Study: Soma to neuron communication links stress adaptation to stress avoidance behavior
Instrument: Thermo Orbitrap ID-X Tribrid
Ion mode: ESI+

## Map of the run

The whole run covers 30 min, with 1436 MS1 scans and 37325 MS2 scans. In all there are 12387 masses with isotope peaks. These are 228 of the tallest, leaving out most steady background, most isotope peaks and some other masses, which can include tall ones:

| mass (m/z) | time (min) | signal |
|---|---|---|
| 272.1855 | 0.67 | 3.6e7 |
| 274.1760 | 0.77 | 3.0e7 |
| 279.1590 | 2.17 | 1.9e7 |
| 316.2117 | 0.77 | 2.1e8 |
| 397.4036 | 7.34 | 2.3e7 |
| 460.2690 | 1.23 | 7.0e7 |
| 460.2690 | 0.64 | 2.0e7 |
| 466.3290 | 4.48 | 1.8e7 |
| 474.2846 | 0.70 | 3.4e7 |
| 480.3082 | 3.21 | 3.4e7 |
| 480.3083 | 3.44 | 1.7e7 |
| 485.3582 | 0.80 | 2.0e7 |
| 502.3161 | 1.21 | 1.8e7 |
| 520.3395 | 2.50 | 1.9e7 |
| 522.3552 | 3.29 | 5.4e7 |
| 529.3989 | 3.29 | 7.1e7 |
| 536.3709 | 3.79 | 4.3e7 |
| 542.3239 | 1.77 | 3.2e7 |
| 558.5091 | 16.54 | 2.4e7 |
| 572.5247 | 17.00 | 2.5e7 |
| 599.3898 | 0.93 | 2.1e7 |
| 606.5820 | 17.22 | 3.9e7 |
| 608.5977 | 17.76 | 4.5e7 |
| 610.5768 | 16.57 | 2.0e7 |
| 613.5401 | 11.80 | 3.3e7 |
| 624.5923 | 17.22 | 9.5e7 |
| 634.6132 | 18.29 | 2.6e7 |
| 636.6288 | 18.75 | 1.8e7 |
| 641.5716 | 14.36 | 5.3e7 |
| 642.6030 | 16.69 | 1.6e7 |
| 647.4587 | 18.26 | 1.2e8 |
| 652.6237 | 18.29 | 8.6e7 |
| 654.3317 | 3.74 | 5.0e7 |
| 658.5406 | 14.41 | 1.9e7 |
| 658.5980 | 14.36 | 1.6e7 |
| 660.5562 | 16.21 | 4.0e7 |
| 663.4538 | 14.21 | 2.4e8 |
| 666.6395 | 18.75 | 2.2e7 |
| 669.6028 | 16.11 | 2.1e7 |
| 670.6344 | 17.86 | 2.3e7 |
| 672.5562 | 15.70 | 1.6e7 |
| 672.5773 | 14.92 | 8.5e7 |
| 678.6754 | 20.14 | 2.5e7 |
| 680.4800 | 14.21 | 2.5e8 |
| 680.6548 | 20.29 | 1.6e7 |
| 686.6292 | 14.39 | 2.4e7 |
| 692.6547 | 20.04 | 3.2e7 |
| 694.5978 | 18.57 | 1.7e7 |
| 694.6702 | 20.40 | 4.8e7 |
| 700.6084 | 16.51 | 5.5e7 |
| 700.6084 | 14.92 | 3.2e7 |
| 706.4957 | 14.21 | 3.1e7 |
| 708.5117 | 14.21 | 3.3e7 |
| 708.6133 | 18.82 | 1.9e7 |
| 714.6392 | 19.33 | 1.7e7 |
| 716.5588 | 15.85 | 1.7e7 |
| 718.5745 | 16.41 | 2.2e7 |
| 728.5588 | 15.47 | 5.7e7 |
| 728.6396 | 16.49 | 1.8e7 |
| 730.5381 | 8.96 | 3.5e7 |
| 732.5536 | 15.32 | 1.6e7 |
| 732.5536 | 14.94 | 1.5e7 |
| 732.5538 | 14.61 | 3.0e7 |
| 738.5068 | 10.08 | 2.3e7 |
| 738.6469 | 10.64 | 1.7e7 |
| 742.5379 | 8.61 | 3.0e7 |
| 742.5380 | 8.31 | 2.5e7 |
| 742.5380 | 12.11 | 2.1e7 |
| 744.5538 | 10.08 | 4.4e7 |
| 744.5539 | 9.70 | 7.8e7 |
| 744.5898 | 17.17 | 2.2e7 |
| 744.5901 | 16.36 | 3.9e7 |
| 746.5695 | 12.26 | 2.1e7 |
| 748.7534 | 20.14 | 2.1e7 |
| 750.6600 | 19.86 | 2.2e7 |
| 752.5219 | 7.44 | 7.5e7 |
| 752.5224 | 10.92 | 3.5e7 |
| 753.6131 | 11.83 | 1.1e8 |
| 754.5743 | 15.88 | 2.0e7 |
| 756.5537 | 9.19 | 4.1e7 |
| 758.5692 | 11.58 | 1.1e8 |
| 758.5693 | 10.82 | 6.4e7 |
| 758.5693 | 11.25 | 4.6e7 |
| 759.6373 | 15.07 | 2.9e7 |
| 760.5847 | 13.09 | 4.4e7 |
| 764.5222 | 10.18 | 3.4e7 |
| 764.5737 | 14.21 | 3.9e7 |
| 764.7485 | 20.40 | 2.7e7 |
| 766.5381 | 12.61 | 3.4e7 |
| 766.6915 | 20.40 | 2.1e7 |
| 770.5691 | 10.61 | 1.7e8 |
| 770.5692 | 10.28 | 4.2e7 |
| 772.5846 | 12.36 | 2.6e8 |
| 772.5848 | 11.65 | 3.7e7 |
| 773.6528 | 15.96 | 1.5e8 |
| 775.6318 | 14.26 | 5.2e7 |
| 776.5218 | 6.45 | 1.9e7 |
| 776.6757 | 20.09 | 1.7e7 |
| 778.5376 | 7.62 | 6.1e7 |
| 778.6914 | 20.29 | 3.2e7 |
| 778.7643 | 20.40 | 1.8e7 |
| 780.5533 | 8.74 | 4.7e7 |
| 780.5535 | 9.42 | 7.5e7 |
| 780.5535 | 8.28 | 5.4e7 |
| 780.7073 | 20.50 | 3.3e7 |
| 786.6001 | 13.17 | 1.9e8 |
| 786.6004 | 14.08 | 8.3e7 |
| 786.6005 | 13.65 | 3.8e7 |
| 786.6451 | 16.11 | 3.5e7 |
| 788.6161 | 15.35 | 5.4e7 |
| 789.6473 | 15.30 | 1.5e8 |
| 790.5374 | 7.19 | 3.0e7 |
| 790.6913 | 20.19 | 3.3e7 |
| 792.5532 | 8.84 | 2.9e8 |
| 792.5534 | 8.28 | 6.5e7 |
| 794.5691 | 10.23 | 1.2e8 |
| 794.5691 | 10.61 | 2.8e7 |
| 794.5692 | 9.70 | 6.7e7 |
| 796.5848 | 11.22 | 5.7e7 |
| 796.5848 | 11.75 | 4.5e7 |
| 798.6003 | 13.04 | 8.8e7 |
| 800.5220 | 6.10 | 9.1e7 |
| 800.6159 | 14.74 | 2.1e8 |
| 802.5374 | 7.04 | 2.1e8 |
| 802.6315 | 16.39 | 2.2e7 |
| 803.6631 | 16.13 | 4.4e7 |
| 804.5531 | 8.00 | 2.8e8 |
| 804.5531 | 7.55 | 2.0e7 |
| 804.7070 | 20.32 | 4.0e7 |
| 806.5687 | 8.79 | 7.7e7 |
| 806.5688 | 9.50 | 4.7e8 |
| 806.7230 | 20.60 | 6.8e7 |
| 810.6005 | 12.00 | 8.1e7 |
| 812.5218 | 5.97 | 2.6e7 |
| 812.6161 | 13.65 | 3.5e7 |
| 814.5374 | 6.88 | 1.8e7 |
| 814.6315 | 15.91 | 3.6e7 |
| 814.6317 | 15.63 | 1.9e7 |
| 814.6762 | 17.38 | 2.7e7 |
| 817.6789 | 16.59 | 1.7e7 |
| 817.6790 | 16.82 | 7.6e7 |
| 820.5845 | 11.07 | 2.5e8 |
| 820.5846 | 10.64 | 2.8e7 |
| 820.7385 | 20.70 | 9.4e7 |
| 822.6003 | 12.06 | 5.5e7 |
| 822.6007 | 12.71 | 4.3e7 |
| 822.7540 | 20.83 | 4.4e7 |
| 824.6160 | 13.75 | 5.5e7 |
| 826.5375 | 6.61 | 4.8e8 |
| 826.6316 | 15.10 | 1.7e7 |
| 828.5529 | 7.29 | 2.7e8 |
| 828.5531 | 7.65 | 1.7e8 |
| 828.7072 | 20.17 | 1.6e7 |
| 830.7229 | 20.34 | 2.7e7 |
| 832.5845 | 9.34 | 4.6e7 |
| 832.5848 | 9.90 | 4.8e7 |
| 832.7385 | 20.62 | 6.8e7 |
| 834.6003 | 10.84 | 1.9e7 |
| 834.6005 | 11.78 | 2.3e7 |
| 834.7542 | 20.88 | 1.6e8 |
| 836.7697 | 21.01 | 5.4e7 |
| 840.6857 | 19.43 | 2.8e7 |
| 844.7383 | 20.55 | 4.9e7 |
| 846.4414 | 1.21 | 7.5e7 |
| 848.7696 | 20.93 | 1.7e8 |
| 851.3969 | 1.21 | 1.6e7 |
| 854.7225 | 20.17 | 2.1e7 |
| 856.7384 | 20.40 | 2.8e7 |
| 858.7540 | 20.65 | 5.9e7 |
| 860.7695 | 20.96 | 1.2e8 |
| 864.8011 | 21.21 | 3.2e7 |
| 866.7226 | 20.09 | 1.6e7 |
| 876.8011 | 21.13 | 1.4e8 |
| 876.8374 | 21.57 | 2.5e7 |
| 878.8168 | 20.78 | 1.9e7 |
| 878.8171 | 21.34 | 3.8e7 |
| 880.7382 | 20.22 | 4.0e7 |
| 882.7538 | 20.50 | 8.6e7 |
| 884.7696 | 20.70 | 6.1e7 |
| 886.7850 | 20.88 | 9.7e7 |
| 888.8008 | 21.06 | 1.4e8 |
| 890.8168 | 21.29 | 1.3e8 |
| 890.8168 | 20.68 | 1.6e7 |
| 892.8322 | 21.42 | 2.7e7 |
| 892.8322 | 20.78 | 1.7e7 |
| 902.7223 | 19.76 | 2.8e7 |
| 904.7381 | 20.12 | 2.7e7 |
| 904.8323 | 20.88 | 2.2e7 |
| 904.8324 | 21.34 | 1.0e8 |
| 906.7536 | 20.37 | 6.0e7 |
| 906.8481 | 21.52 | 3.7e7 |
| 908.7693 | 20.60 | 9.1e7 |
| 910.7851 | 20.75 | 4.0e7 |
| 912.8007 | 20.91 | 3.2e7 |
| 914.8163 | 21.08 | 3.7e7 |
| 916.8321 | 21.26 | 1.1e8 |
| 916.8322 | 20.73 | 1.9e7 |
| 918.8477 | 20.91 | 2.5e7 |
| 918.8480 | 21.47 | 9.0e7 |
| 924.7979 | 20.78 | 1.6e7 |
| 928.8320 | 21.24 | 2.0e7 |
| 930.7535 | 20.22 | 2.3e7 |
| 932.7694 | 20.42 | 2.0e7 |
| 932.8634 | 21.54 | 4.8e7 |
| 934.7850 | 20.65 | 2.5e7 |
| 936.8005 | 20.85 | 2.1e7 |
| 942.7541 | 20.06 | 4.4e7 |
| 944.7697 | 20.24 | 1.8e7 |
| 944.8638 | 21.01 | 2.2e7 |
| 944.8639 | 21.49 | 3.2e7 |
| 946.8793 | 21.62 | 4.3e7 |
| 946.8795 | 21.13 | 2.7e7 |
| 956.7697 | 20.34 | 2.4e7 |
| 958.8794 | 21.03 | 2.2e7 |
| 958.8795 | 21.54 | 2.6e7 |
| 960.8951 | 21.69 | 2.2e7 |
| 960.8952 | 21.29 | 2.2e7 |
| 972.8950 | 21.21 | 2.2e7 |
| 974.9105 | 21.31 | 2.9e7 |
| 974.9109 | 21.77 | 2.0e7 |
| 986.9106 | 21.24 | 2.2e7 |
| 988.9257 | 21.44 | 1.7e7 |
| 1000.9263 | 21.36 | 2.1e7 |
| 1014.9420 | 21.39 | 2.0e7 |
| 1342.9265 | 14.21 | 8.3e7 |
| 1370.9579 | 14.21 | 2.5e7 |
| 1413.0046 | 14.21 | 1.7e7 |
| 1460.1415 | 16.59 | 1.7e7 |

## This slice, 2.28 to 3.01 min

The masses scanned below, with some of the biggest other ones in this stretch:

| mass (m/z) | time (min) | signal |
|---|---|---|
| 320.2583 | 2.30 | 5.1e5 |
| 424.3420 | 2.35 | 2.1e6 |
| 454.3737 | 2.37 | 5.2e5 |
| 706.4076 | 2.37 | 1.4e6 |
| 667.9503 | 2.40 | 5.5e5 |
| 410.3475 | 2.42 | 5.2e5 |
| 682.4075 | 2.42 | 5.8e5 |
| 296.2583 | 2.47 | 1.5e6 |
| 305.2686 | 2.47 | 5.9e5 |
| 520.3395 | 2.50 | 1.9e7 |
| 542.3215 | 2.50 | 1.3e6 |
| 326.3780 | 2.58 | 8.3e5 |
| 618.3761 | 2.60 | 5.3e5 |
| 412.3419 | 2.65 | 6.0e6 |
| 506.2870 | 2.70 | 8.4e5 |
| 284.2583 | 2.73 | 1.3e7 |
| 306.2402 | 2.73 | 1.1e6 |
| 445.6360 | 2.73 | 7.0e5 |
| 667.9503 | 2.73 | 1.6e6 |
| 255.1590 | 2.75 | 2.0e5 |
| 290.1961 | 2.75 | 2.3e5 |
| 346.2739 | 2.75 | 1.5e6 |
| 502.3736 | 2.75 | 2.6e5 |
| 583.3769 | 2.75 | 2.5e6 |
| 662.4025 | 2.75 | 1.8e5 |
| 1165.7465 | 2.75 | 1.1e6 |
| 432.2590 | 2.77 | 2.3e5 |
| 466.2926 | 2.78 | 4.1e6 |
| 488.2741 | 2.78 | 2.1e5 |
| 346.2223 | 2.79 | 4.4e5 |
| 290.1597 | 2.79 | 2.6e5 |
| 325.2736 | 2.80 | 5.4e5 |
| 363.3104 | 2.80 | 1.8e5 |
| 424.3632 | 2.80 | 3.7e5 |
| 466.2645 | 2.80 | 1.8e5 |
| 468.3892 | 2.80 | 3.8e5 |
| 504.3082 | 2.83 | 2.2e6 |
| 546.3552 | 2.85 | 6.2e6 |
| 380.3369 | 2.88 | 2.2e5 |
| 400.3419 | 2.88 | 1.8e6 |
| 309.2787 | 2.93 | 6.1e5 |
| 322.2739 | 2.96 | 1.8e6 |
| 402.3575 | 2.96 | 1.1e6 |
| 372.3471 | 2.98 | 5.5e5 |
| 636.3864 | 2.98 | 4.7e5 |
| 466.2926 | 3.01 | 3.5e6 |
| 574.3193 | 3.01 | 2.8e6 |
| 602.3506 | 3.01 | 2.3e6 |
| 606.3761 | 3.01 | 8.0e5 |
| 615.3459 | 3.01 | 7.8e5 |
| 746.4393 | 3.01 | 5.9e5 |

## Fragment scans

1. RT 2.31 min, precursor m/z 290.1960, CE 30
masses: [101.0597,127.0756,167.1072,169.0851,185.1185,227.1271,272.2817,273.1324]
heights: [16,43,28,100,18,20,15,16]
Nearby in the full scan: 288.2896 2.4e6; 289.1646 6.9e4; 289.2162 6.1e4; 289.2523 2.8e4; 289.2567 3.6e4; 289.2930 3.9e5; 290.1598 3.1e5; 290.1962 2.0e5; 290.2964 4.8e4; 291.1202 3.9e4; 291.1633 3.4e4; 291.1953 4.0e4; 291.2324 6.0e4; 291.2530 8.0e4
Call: Ion C14H28NO5+, likely [M+NH4]+ of C14H24O5; structure open. Some main peaks are unassigned, so the spectrum may be mixed. The spectrum may be mixed.

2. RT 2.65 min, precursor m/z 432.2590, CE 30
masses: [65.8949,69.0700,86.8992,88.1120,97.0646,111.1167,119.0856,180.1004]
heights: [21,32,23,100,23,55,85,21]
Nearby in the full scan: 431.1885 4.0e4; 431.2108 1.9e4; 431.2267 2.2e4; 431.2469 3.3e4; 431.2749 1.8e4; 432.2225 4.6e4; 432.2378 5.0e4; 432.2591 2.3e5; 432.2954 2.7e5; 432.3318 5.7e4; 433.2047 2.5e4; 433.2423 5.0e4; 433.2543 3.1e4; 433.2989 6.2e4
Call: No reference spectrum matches. Candidate ion formulas, none certain: C21H38NO8+, score 0.79. Under C21H38NO8+: fragment formulas: 119.0856 C9H11+, 111.1167 C8H15+, 97.0646 C6H9O+, 69.0700 C5H9+. The spectrum may be mixed.

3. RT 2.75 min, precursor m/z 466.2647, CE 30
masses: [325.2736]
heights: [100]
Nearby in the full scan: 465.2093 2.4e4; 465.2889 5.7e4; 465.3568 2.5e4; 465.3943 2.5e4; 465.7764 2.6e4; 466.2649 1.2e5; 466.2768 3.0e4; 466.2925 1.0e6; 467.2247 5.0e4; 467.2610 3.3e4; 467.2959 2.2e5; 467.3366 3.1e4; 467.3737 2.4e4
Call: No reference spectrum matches. Candidate ion formulas, none certain: C21H40NO10+, score 0.83. If right, neutral C21H36O10, [M+NH4]+. The spectrum may be mixed.

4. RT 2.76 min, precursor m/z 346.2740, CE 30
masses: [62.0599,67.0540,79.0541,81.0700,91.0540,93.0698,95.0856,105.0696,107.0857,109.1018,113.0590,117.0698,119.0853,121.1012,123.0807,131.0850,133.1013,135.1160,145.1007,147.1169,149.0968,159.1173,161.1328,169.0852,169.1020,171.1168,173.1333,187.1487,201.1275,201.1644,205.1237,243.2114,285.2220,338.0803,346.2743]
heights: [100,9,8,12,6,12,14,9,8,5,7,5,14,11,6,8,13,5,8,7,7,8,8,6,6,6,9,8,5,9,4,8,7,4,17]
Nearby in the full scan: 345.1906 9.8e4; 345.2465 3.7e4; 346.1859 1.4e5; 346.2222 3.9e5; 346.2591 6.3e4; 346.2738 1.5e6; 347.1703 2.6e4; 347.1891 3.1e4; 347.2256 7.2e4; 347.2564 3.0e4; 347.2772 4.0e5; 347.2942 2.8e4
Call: Lipid: NAE 20:5 (C22H35NO2, [M+H]+). Double-bond position and branching are not determined.
Annotated peaks:
- 62.0599 C2H8NO+
- 67.0540 C5H7+
- 79.0541 C6H7+
- 81.0700 C6H9+
- 91.0540 C7H7+
- 93.0698 C7H9+
- 95.0856 C7H11+
- 105.0696 C8H9+
- 107.0857 C8H11+
- 109.1018 C8H13+
- 113.0590 C6H9O2+
- 117.0698 C9H9+
- 119.0853 C9H11+
- 121.1012 C9H13+
- 123.0807 C8H11O+
- 131.0850 C10H11+
- 133.1013 C10H13+
- 135.1160 C10H15+
- 145.1007 C11H13+
- 147.1169 C11H15+ (C11H21NO2 lost)
- 159.1173 C12H15+ (C10H21NO2 lost)
- 161.1328 C12H17+ (C10H19NO2 lost)
- 171.1168 C13H15+ (C9H21NO2 lost)
- 187.1487 C14H19+ (C8H17NO2 lost)
- 201.1275 C14H17O+ (C8H19NO lost)
- 346.2743 C22H36NO2+ (precursor)

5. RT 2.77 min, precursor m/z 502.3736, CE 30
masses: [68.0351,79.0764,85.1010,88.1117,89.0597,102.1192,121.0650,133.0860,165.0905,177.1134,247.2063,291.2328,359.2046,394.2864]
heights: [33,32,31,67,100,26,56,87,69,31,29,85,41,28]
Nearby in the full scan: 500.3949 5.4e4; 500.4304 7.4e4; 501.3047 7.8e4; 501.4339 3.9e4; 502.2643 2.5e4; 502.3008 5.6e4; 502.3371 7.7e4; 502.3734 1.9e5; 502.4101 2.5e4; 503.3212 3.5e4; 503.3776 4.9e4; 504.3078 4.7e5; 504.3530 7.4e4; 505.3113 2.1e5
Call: Composition C27H52NO7+; not identified further. Estimated probability 1.00. Likely class: Benzene and substituted derivatives.
Annotated peaks:
- 85.1010 C6H13+
- 121.0650 C8H9O+
- 165.0905 C10H13O2+

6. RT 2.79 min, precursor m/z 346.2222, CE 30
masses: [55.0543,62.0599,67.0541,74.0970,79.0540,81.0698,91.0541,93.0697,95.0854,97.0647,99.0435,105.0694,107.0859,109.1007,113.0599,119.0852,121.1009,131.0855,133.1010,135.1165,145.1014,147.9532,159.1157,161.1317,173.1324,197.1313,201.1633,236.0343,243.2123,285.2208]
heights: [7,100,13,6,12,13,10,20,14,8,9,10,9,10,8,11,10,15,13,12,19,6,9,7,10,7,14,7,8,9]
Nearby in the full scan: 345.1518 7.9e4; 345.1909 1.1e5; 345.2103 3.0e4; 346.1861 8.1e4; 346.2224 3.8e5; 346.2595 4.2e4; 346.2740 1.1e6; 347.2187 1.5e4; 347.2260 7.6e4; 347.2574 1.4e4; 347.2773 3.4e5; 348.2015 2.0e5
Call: Best ion formula, uncertain: C17H32NO6+. Estimated probability 0.72. The spectrum may be mixed.
Annotated peaks:
- 55.0543 C4H7+
- 62.0599 C2H8NO+
- 67.0541 C5H7+
- 74.0970 C4H12N+
- 79.0540 C6H7+
- 81.0698 C6H9+
- 91.0541 C7H7+
- 93.0697 C7H9+
- 95.0854 C7H11+
- 97.0647 C6H9O+
- 99.0435 C5H7O2+
- 105.0694 C8H9+
- 107.0859 C8H11+
- 109.1007 C8H13+
- 113.0599 C6H9O2+
- 119.0852 C9H11+
- 121.1009 C9H13+
- 131.0855 C10H11+
- 133.1010 C10H13+
- 135.1165 C10H15+
- 145.1014 C11H13+
- 159.1157 C12H15+
- 161.1317 C12H17+
- 173.1324 C13H17+
- 197.1313 C15H17+
- 201.1633 C15H21+

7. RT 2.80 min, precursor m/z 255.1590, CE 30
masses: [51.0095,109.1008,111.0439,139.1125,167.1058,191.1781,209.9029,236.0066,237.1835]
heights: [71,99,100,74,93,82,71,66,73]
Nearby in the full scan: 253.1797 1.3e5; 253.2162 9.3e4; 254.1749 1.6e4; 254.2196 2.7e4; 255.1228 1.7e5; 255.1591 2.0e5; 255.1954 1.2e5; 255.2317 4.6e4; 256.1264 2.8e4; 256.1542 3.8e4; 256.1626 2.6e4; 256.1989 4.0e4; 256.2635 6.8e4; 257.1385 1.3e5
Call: Best ion formula, uncertain: C14H23O4+. This scan alone may not settle the call. The spectrum may be mixed.

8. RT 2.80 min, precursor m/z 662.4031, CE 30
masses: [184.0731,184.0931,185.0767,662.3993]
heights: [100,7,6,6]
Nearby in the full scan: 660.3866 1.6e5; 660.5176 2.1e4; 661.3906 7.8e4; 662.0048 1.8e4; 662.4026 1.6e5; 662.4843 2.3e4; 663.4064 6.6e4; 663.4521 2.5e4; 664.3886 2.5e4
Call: Ion C33H61NO10P+, likely [M+H]+ of C33H60NO10P; structure open. Estimated probability 0.83. Likely class: Glycerophospholipids. This scan alone may not settle the call.
Annotated peaks:
- 184.0731 C5H15NO4P+
- 662.3993 C33H61NO10P+ (precursor)

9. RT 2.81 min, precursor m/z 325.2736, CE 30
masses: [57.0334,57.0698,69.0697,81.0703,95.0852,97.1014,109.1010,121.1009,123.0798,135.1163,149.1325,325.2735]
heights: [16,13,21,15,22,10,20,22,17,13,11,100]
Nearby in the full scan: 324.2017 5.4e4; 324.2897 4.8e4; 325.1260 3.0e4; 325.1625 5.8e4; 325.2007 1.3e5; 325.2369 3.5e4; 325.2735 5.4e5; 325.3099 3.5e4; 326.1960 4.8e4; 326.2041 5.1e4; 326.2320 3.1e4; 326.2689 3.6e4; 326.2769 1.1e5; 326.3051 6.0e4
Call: Composition C20H37O3+; not identified further. Estimated probability 0.99.
Annotated peaks:
- 57.0334 C3H5O+
- 57.0698 C4H9+
- 69.0697 C5H9+
- 81.0703 C6H9+
- 95.0852 C7H11+
- 97.1014 C7H13+
- 109.1010 C8H13+
- 121.1009 C9H13+
- 123.0798 C8H11O+
- 135.1163 C10H15+ (C10H22O3 lost)
- 149.1325 C11H17+ (C9H20O3 lost)
- 325.2735 C20H37O3+ (precursor)

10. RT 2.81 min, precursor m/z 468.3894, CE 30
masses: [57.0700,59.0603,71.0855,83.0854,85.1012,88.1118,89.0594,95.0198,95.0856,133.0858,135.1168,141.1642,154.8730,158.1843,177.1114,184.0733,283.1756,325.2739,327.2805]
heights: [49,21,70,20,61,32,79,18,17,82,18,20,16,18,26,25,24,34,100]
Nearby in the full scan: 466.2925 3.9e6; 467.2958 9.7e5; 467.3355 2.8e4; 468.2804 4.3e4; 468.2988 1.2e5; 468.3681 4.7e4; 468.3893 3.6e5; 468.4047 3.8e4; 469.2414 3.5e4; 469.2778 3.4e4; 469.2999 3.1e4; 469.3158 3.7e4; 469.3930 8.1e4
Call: Best ion formula, uncertain: C24H54NO7+. Estimated probability 0.74.
Annotated peaks:
- 57.0700 C4H9+
- 71.0855 C5H11+
- 83.0854 C6H11+
- 85.1012 C6H13+
- 95.0856 C7H11+
- 135.1168 C10H15+
- 141.1642 C10H21+
- 283.1756 C12H27O7+ (C12H27N lost)

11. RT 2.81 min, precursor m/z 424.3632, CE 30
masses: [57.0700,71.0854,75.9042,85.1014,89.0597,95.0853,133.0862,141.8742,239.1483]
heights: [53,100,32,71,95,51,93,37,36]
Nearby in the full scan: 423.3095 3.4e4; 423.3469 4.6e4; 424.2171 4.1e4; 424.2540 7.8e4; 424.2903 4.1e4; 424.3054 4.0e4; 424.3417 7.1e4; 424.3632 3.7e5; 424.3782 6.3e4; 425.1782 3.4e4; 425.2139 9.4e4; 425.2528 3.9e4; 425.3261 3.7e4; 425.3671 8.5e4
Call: Likely Laureth-5, CCCCCCCCCCCCOCCOCCOCCOCCOCCO or a close isomer (C22H46O6, [M+NH4]+). Estimated probability 0.70. Likely class: Organooxygen compounds.
Annotated peaks:
- 57.0700 C4H9+
- 71.0854 C5H11+
- 85.1014 C6H13+
- 95.0853 C7H11+
- 239.1483 C10H23O6+ (C12H27N lost)

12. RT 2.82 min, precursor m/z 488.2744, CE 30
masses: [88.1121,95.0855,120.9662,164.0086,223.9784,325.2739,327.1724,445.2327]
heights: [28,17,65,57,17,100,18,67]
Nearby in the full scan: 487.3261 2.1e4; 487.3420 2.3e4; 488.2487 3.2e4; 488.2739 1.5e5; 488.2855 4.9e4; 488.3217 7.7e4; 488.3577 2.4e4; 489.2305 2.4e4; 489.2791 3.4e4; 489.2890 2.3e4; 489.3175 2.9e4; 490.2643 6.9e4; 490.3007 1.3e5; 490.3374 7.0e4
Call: Ion C22H44NNaO7P+, likely [M+Na]+ of C22H44NO7P; structure open. Estimated probability 0.98. Likely class: Glycerophospholipids.
Annotated peaks:
- 88.1121 C5H14N+
- 95.0855 C7H11+
- 164.0086 C2H8NNaO4P+
- 325.2739 C20H37O3+ (C2H7NNaO4P lost)
- 445.2327 C20H39NaO7P+ (C2H5N lost)

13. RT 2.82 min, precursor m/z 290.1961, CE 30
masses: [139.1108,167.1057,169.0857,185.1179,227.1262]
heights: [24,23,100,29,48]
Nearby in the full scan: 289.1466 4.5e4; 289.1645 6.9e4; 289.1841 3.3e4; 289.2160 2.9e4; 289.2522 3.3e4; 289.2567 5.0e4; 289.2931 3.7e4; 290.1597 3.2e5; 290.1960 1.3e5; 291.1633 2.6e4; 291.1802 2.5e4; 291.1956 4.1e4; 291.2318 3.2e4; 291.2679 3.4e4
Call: Best ion formula, uncertain: C14H28NO5+. This scan alone may not settle the call. The spectrum may be mixed.

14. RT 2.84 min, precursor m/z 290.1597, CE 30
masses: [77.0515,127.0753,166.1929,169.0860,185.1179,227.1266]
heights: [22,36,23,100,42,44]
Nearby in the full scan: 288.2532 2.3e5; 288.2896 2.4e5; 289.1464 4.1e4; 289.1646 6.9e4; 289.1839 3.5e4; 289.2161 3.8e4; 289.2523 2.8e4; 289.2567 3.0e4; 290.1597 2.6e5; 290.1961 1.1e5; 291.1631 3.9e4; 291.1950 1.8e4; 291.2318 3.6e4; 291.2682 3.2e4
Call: Ion C13H24NO6+, likely [M+NH4]+ of C13H20O6; structure open. Estimated probability 0.92.
Annotated peaks:
- 127.0753 C7H11O2+ (C6H13NO4 lost)
- 169.0860 C9H13O3+ (C4H11NO3 lost)
- 227.1266 C12H19O4+ (CH5NO2 lost)

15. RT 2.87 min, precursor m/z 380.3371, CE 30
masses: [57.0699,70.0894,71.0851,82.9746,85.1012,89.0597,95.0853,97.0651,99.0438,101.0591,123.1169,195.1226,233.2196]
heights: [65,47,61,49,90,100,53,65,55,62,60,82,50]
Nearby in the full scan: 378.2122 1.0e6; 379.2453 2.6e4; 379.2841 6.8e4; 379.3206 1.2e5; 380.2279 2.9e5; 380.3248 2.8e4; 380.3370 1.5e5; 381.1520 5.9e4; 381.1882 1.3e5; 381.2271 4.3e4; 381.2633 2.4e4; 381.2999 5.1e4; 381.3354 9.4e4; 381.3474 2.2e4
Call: Likely 3,6,9,12-Tetraoxatetracosan-1-ol, CCCCCCCCCCCCOCCOCCOCCOCCO or a close isomer (C20H42O5, [M+NH4]+). Estimated probability 0.83. Likely class: Organooxygen compounds. The spectrum may be mixed.
Annotated peaks:
- 57.0699 C4H9+
- 71.0851 C5H11+
- 85.1012 C6H13+
- 95.0853 C7H11+
- 97.0651 C6H9O+
- 99.0438 C5H7O2+
- 101.0591 C5H9O2+
- 123.1169 C9H15+
- 195.1226 C8H19O5+ (C12H27N lost)

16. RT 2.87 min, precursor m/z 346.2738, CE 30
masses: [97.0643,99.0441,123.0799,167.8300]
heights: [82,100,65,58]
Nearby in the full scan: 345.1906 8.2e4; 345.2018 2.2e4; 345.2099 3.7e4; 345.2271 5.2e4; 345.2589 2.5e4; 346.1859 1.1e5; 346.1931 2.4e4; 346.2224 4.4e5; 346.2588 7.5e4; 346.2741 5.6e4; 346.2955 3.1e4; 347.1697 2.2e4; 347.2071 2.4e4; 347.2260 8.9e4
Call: Best ion formula, uncertain: C22H36NO2+. Estimated probability 0.88. Likely class: Steroids and steroid derivatives. The spectrum may be mixed.
Annotated peaks:
- 97.0643 C6H9O+
- 99.0441 C5H7O2+
- 123.0799 C8H11O+

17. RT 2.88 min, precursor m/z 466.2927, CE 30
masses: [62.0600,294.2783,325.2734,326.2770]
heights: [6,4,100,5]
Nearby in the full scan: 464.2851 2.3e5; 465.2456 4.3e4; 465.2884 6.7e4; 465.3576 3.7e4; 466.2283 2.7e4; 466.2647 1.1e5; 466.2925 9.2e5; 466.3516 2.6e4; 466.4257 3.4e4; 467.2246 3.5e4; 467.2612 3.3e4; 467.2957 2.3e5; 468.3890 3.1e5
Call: Comes out with scan 12, and the two masses fit one molecule, C22H44NO7P, as [M+Na]+ there and [M+H]+ here. [M+H]+ of LPE 17:1, C22H44NO7P (rule-based lipid annotation).
Annotated peaks:
- 62.0600 C2H8NO+
- 294.2783 C19H36NO+ (C3H9O6P lost)
- 325.2734 C20H37O3+ (C2H8NO4P lost)

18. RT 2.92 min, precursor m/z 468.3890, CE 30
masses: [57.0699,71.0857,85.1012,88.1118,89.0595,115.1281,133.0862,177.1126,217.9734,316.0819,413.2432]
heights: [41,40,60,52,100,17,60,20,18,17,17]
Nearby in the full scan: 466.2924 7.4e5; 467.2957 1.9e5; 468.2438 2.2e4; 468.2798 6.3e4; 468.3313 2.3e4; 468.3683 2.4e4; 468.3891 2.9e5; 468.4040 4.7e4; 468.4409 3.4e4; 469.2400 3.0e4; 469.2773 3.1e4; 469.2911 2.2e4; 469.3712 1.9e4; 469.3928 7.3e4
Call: Composition C24H54NO7+; not identified further. Estimated probability 0.97. Likely class: Organooxygen compounds.
Annotated peaks:
- 57.0699 C4H9+
- 71.0857 C5H11+
- 85.1012 C6H13+

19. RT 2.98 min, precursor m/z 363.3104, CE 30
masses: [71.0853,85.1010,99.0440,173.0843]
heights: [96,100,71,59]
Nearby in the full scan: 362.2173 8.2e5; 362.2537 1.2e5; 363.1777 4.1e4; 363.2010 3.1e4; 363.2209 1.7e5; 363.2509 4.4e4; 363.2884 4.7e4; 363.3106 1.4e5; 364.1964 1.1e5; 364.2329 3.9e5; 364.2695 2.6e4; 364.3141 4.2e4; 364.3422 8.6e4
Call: Comes out with scan 15, and the two masses fit one molecule, C20H42O5, as [M+NH4]+ there and [M+H]+ here. That would make the ion C20H43O5+.
Possible structures for C20H42O5 [M+H]+ (probability):
- 3,6,9,12-Tetraoxatetracosan-1-ol, CCCCCCCCCCCCOCCOCCOCCOCCO, p=0.28
- 2-[2-[2-(2-octoxypropoxy)propoxy]propoxy]propan-1-ol, CCCCCCCCOC(C)COC(C)COC(C)COC(C)CO, p=0.07
- 2-methoxy-5-(6-methyltridecan-6-yloxy)pentane-1,3,4-triol, CCCCCCCC(C)(CCCCC)OCC(O)C(O)C(CO)OC, p=0.03
- not listed, p=0.62
Annotated peaks:
- 71.0853 C5H11+
- 85.1010 C6H13+
- 99.0440 C5H7O2+

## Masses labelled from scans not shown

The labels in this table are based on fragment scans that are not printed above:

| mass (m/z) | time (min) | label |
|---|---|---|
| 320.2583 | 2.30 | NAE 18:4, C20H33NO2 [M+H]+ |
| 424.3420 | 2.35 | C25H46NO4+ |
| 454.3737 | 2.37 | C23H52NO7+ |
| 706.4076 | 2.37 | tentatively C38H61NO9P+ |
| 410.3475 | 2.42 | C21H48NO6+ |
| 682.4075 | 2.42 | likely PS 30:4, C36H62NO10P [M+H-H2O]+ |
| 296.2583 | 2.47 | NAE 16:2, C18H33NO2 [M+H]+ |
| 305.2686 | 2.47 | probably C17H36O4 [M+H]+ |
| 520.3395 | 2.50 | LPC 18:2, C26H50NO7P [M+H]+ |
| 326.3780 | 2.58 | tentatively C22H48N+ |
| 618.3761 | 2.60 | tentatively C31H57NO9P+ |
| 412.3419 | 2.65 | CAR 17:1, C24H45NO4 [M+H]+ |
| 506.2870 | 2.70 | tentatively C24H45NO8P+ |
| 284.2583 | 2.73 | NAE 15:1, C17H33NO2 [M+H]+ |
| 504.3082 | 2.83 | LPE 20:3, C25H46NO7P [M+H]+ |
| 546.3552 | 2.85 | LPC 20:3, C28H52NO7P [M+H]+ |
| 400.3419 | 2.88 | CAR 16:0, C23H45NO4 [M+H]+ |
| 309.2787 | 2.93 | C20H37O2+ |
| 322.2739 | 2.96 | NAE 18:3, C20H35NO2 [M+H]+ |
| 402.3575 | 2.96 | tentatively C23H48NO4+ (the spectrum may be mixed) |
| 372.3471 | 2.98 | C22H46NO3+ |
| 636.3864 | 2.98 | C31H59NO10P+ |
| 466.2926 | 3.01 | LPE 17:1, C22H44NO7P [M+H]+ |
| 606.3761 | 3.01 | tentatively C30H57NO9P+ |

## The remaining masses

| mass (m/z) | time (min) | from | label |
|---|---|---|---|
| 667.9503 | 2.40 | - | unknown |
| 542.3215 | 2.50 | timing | probably [M+Na]+ of the molecule that gives 520.3395 (LPC 18:2) |
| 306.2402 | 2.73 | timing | probably [M+Na]+ of the molecule that gives 284.2583 (NAE 15:1) |
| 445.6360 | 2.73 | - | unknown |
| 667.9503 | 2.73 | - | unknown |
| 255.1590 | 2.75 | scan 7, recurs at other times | tentatively C14H23O4+ (the spectrum may be mixed) (perhaps background, or a peak's tail) |
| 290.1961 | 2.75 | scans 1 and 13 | probably C14H24O5 [M+NH4]+ (the spectrum may be mixed) |
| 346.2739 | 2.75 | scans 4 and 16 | NAE 20:5, C22H35NO2 [M+H]+ |
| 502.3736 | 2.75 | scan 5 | C27H52NO7+ |
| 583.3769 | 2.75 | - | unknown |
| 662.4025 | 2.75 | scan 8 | probably C33H60NO10P [M+H]+ |
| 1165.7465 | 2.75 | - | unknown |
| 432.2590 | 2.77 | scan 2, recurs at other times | unknown (perhaps background, or a peak's tail) |
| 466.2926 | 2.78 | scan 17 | LPE 17:1, C22H44NO7P [M+H]+ |
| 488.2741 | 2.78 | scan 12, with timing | probably [M+Na]+ of the molecule that gives 466.2926 (LPE 17:1) |
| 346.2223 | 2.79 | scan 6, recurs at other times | tentatively C17H32NO6+ (the spectrum may be mixed) (perhaps background, or a peak's tail) |
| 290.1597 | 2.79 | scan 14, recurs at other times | probably C13H20O6 [M+NH4]+ (perhaps background, or a peak's tail) |
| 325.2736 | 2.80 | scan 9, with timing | C20H37O3+, probably an in-source fragment of the molecule that gives 466.2926 (LPE 17:1) |
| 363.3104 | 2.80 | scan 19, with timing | probably [M+H]+ of the molecule that gives 380.3369 (likely 3,6,9,12-Tetraoxatetracosan-1-ol or an isomer), usually a lab contaminant |
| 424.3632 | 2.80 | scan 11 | likely Laureth-5 or an isomer, C22H46O6 [M+NH4]+, usually a lab contaminant |
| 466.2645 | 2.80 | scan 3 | unknown |
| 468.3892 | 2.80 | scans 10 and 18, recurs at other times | tentatively C24H54NO7+ (perhaps background, or a peak's tail) |
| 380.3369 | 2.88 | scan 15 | likely 3,6,9,12-Tetraoxatetracosan-1-ol or an isomer, C20H42O5 [M+NH4]+ (the spectrum may be mixed), usually a lab contaminant |
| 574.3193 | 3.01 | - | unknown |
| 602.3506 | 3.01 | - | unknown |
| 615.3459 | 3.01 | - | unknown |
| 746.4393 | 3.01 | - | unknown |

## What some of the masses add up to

- At 2.50 min, 2 masses probably come from one molecule, LPC 18:2 (C26H50NO7P): 520.3395 [M+H]+ and 542.3215 [M+Na]+.
- At 2.73 min, 2 masses probably come from one molecule, NAE 15:1 (C17H33NO2): 284.2583 [M+H]+ and 306.2402 [M+Na]+.
- At 2.78 min, 3 masses probably come from one molecule, LPE 17:1 (C22H44NO7P): 466.2926 [M+H]+, 488.2741 [M+Na]+ and 325.2736 fragment.
- At 2.88 min, 2 masses probably come from one molecule, likely 3,6,9,12-Tetraoxatetracosan-1-ol or an isomer (C20H42O5), usually a lab contaminant: 380.3369 [M+NH4]+ and 363.3104 [M+H]+.